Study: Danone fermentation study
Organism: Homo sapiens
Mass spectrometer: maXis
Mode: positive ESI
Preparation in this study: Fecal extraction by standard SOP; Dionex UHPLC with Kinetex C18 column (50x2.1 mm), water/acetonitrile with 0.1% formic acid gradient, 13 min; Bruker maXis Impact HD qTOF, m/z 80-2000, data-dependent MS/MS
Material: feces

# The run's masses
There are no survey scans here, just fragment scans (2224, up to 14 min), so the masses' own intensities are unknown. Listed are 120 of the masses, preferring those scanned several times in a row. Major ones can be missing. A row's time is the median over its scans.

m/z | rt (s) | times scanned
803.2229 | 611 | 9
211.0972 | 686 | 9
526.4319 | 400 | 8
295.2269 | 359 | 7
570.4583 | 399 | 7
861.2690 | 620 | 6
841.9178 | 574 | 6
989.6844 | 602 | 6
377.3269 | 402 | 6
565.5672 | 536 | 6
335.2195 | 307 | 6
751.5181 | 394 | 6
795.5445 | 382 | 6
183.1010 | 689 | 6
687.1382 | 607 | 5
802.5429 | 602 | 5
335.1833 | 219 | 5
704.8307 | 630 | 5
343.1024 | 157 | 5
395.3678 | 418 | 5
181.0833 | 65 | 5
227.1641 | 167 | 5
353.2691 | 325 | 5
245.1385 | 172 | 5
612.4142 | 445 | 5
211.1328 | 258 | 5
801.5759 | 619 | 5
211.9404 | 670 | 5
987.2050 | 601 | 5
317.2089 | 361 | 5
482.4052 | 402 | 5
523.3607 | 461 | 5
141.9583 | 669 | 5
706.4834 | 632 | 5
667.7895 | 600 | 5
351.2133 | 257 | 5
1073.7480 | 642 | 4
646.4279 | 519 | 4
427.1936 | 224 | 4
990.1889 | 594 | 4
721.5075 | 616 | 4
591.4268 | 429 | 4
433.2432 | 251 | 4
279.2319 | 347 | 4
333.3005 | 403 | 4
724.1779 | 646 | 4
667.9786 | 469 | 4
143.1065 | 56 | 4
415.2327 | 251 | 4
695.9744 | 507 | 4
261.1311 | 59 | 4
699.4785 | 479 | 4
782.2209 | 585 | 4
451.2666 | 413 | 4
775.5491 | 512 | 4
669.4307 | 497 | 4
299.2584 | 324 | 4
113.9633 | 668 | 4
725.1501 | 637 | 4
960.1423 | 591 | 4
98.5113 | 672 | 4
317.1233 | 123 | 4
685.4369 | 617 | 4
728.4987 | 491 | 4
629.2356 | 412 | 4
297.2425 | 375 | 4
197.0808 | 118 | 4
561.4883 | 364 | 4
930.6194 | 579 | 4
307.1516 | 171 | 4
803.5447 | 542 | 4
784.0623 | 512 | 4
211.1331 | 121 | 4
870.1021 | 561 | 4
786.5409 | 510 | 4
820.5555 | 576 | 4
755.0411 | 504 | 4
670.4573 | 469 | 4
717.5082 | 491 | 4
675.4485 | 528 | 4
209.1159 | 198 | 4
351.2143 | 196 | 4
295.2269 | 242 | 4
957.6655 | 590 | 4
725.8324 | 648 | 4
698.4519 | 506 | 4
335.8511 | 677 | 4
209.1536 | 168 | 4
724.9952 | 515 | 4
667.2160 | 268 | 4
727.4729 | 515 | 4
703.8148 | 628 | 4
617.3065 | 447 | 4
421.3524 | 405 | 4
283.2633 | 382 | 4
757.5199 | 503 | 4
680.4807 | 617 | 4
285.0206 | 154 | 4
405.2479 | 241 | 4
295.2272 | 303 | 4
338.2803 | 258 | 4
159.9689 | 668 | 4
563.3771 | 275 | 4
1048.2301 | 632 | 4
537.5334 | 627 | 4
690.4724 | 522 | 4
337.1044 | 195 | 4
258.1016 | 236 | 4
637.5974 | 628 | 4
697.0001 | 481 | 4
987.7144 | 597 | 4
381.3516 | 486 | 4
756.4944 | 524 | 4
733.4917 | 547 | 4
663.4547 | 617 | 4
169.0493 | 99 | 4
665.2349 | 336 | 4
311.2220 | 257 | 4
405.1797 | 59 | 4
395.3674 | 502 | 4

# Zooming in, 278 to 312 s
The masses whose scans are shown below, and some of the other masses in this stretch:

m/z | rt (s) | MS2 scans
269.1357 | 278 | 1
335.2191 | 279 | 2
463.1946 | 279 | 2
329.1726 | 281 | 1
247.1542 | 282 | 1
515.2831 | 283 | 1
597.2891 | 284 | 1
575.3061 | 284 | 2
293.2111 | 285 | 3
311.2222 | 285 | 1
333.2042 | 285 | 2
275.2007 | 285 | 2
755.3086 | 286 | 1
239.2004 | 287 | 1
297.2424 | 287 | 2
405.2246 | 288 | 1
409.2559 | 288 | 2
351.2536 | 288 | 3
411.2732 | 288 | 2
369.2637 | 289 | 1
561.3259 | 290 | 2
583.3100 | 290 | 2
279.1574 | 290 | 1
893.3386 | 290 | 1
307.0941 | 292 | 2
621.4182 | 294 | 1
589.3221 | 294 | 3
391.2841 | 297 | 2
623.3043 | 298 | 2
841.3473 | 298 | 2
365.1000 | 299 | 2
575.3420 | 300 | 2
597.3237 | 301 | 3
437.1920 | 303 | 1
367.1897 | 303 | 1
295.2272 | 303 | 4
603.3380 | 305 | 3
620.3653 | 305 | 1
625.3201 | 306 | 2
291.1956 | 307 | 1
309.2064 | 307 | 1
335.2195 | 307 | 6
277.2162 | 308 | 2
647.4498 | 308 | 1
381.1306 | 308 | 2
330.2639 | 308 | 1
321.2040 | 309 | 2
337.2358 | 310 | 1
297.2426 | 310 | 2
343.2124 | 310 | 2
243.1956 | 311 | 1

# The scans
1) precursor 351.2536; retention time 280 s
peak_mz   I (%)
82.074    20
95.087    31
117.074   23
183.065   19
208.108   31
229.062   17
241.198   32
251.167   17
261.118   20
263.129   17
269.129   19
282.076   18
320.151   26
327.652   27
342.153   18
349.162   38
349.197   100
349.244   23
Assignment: No formula scored well. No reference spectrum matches.

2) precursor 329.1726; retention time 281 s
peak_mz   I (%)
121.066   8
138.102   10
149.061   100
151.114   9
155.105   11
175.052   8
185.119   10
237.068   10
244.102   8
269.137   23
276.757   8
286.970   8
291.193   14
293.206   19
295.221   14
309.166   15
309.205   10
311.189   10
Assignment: Mass differences fit HF to 309.166. Fragments with one fitting formula: 138.102 C7H12N3+. No formula scored well. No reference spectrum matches.

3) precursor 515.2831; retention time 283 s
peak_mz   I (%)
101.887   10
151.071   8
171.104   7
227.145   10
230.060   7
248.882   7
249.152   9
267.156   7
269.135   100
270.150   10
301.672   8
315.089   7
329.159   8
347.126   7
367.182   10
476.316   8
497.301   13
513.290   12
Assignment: Ion formula probably C24H44NaO10+. Another ion of the same compound would help confirm this.
Peak formulas, by exact mass: 329.159: C16H25O7+ | 269.135: C12H22NaO5+ | 267.156: C13H24NaO4+

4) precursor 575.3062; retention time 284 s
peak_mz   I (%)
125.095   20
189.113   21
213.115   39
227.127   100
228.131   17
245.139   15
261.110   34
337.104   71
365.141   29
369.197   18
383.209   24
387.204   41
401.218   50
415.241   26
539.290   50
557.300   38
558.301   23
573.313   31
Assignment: Ion formula probably C28H47O12+. A better scan would help confirm this.

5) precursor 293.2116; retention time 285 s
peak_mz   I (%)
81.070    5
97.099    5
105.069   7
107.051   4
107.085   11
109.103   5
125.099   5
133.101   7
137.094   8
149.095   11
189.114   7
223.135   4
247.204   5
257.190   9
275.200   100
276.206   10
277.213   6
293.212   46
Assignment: Likely formula C18H28O3 ([M+H]+, ion C18H29O3+).
Peak formulas, by exact mass: 293.212: C18H29O3+ (precursor) | 276.206: C18H28O2+• | 275.200: C18H27O2+ loss of H2O | 257.190: C18H25O+ loss of 2 H2O | 247.204: C17H27O+ loss of CH2O2 | 149.095: C10H13O+ | 133.101: C10H13+ | 107.085: C8H11+ | 105.069: C8H9+ | 81.070: C6H9+

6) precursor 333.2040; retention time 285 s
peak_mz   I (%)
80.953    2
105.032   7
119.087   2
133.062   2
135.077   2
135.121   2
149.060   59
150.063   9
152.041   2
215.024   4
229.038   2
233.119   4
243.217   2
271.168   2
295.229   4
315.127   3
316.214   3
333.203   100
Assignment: The ion is C20H29O4+. A better scan would help confirm this.
Peak formulas, by exact mass: 333.203: C20H29O4+ (precursor) | 149.060: C9H9O2+

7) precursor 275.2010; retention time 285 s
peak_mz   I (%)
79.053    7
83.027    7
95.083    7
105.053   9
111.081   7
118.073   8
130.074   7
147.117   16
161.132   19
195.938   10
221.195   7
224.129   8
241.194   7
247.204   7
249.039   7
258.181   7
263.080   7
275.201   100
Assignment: The ion is C18H27O2+.

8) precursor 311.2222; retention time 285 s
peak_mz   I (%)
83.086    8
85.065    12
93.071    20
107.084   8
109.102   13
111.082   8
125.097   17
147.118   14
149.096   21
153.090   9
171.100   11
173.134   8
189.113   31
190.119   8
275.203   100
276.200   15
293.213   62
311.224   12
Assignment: The ion is C18H31O4+. Another ion of the same compound would help confirm this.

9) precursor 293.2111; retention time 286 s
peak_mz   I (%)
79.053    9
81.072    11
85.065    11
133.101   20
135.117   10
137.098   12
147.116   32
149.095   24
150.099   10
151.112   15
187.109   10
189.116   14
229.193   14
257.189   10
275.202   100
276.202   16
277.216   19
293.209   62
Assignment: The ion is C18H29O3+.

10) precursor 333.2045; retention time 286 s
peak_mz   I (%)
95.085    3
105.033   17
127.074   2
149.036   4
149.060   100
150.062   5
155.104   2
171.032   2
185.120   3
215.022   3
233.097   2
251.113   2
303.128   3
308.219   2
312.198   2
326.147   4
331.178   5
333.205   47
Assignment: The ion is C20H29O4+. A better scan would help confirm this.
Peak formulas, by exact mass: 333.205: C20H29O4+ (precursor) | 149.060: C9H9O2+ | 105.033: C7H5O+

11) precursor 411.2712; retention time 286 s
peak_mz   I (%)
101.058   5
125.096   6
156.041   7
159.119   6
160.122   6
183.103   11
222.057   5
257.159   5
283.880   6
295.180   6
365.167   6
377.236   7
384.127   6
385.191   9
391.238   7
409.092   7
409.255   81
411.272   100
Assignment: Fragments with one fitting formula: 125.096 C8H13O+. No formula scored well. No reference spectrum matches.

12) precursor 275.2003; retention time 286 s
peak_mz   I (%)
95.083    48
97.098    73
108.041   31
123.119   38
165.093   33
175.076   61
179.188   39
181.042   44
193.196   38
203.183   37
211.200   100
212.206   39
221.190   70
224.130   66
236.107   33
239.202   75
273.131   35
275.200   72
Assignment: Ion formula probably C18H27O2+. Much of the strong signal is not assigned to this ion.

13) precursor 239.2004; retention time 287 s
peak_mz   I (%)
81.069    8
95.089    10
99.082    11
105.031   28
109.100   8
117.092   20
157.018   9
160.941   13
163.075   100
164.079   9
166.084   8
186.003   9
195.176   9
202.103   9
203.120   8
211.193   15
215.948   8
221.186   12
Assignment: Ion formula probably C15H27O2+. Much of the strong signal is not assigned to this ion.

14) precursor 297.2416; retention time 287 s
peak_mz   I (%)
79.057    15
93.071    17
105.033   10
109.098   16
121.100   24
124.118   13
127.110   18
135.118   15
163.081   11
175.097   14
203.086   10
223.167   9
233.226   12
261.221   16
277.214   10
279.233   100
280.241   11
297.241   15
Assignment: The ion is C18H33O3+.
Peak formulas, by exact mass: 297.241: C18H33O3+ (precursor) | 279.233: C18H31O2+ loss of H2O | 261.221: C18H29O+ loss of 2 H2O | 233.226: C17H29+ loss of CH2O2 + H2O | 121.100: C9H13+ | 105.033: C7H5O+

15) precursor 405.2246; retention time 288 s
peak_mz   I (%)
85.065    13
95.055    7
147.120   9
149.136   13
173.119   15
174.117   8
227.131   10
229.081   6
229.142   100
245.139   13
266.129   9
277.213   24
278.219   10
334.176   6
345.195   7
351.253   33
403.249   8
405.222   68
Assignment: Fragments with one fitting formula: 85.065 C5H9O+. No formula scored well. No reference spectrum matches.

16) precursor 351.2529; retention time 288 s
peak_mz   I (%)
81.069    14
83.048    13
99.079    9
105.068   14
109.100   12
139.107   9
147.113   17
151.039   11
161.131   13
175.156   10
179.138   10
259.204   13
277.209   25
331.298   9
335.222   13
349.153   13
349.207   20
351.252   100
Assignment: Ion formula probably C21H35O4+.

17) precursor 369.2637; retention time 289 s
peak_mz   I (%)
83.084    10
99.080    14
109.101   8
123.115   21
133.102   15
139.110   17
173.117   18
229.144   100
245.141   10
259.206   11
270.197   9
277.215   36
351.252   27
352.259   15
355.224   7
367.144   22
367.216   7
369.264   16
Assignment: Ion formula probably C21H37O5+.
Peak formulas, by exact mass: 369.264: C21H37O5+ (precursor) | 352.259: C21H36O4+• | 351.252: C21H35O4+ loss of H2O | 277.215: C18H29O2+ loss of C3H8O3 | 259.206: C18H27O+ | 173.117: C9H17O3+ | 133.102: C10H13+ | 123.115: C9H15+ | 109.101: C8H13+ | 99.080: C6H11O+

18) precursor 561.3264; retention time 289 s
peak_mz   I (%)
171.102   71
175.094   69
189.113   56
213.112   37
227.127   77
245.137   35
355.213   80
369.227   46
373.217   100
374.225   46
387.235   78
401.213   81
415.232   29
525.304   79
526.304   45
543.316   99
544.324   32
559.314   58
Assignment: The ion is C28H49O11+. A better scan would help confirm this.

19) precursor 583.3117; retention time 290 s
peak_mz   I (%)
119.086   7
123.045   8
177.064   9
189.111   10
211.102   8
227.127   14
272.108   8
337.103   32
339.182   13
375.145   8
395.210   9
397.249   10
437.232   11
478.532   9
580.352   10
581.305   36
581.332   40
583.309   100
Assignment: Ion formula probably C28H48NaO11+. Another ion of the same compound would help confirm this.

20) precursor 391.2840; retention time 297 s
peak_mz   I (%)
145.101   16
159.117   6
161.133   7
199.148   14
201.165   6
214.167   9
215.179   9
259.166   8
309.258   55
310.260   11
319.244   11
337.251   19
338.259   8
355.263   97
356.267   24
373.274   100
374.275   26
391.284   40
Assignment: Tentative: 12-Ketolithocholic acid (C24H38O4, [M+H]+), C1CC2(C)C(CCC3C2CC(=O)C2(C)C(C(C)CCC(=O)O)CCC32)CC1O, or a close isomer.
Peak formulas, by exact mass: 391.284: C24H39O4+ (precursor) | 373.274: C24H37O3+ loss of H2O | 355.263: C24H35O2+ loss of 2 H2O | 337.251: C24H33O+ loss of 3 H2O | 309.258: C23H33+ | 215.179: C16H23+ | 199.148: C15H19+ | 161.133: C12H17+ | 145.101: C11H13+

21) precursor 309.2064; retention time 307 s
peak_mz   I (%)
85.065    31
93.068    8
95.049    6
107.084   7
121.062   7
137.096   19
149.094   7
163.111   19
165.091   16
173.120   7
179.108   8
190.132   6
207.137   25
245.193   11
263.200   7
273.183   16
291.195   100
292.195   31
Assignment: The ion is C18H29O4+.
Peak formulas, by exact mass: 291.195: C18H27O3+ loss of H2O | 273.183: C18H25O2+ loss of 2 H2O | 263.200: C17H27O2+ loss of CH2O2 | 207.137: C13H19O2+ | 165.091: C10H13O2+ | 163.111: C11H15O+ | 137.096: C9H13O+ | 95.049: C6H7O+ | 85.065: C5H9O+

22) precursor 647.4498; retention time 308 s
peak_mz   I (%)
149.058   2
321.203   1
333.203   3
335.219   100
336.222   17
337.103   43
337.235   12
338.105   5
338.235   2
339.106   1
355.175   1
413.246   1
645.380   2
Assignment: The ion is C36H64NaO8+.

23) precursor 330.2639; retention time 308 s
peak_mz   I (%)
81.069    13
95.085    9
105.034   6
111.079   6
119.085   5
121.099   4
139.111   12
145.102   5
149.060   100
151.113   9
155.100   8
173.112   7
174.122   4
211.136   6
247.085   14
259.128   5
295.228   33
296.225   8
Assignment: The ion is C18H36NO4+.
Peak formulas, by exact mass: 149.060: C9H9O2+ | 145.102: C11H13+ | 139.111: C9H15O+ | 119.085: C9H11+ | 105.034: C7H5O+ | 95.085: C7H11+ | 81.069: C6H9+

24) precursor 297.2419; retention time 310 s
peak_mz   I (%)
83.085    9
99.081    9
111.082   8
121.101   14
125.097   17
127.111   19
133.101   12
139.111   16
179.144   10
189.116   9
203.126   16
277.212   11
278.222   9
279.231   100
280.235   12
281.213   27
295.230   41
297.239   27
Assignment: The ion is C18H33O3+.
Peak formulas, by exact mass: 297.239: C18H33O3+ (precursor) | 279.231: C18H31O2+ loss of H2O | 139.111: C9H15O+ | 133.101: C10H13+ | 127.111: C8H15O+ | 125.097: C8H13O+ | 121.101: C9H13+ | 83.085: C6H11+

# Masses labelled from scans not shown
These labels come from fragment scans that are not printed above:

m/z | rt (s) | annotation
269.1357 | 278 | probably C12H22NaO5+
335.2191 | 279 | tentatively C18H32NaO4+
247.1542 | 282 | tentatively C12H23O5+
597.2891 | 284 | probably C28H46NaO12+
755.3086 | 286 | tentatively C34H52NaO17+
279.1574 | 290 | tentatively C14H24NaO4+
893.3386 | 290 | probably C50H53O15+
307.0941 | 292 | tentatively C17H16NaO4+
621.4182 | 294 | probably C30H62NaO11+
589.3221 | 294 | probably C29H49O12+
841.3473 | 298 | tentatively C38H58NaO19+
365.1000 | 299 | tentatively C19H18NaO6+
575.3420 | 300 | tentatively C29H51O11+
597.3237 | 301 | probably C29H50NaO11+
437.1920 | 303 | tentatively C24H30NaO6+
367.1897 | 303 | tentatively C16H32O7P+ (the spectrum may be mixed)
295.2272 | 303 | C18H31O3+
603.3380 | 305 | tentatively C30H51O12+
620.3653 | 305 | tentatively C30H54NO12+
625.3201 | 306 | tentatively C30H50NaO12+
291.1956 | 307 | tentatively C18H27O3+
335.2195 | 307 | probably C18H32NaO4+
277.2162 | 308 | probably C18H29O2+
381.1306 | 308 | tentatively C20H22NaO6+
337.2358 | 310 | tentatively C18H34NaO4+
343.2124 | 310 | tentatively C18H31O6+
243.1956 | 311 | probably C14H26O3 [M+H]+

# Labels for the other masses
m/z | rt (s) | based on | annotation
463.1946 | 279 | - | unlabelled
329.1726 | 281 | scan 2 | unlabelled
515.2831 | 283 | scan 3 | tentatively C24H44NaO10+
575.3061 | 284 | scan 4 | tentatively C28H47O12+
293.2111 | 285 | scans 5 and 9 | probably C18H28O3 [M+H]+
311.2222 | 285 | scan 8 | probably C18H31O4+
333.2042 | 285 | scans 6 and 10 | probably C20H29O4+
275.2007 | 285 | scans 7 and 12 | probably C18H27O2+
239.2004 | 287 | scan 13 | tentatively C15H27O2+ (the spectrum may be mixed)
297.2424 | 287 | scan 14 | C18H33O3+
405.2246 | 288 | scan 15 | unlabelled
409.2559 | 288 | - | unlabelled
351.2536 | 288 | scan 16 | tentatively C21H35O4+
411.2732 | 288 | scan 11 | unlabelled
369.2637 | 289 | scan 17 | tentatively C21H37O5+
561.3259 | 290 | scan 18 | probably C28H49O11+
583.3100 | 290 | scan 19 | tentatively C28H48NaO11+
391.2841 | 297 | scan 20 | tentatively 12-Ketolithocholic acid or an isomer, C24H38O4 [M+H]+
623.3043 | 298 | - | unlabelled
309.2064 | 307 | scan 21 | C18H29O4+
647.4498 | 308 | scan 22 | C36H64NaO8+
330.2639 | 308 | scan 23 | C18H36NO4+
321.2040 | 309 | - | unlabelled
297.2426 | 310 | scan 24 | C18H33O3+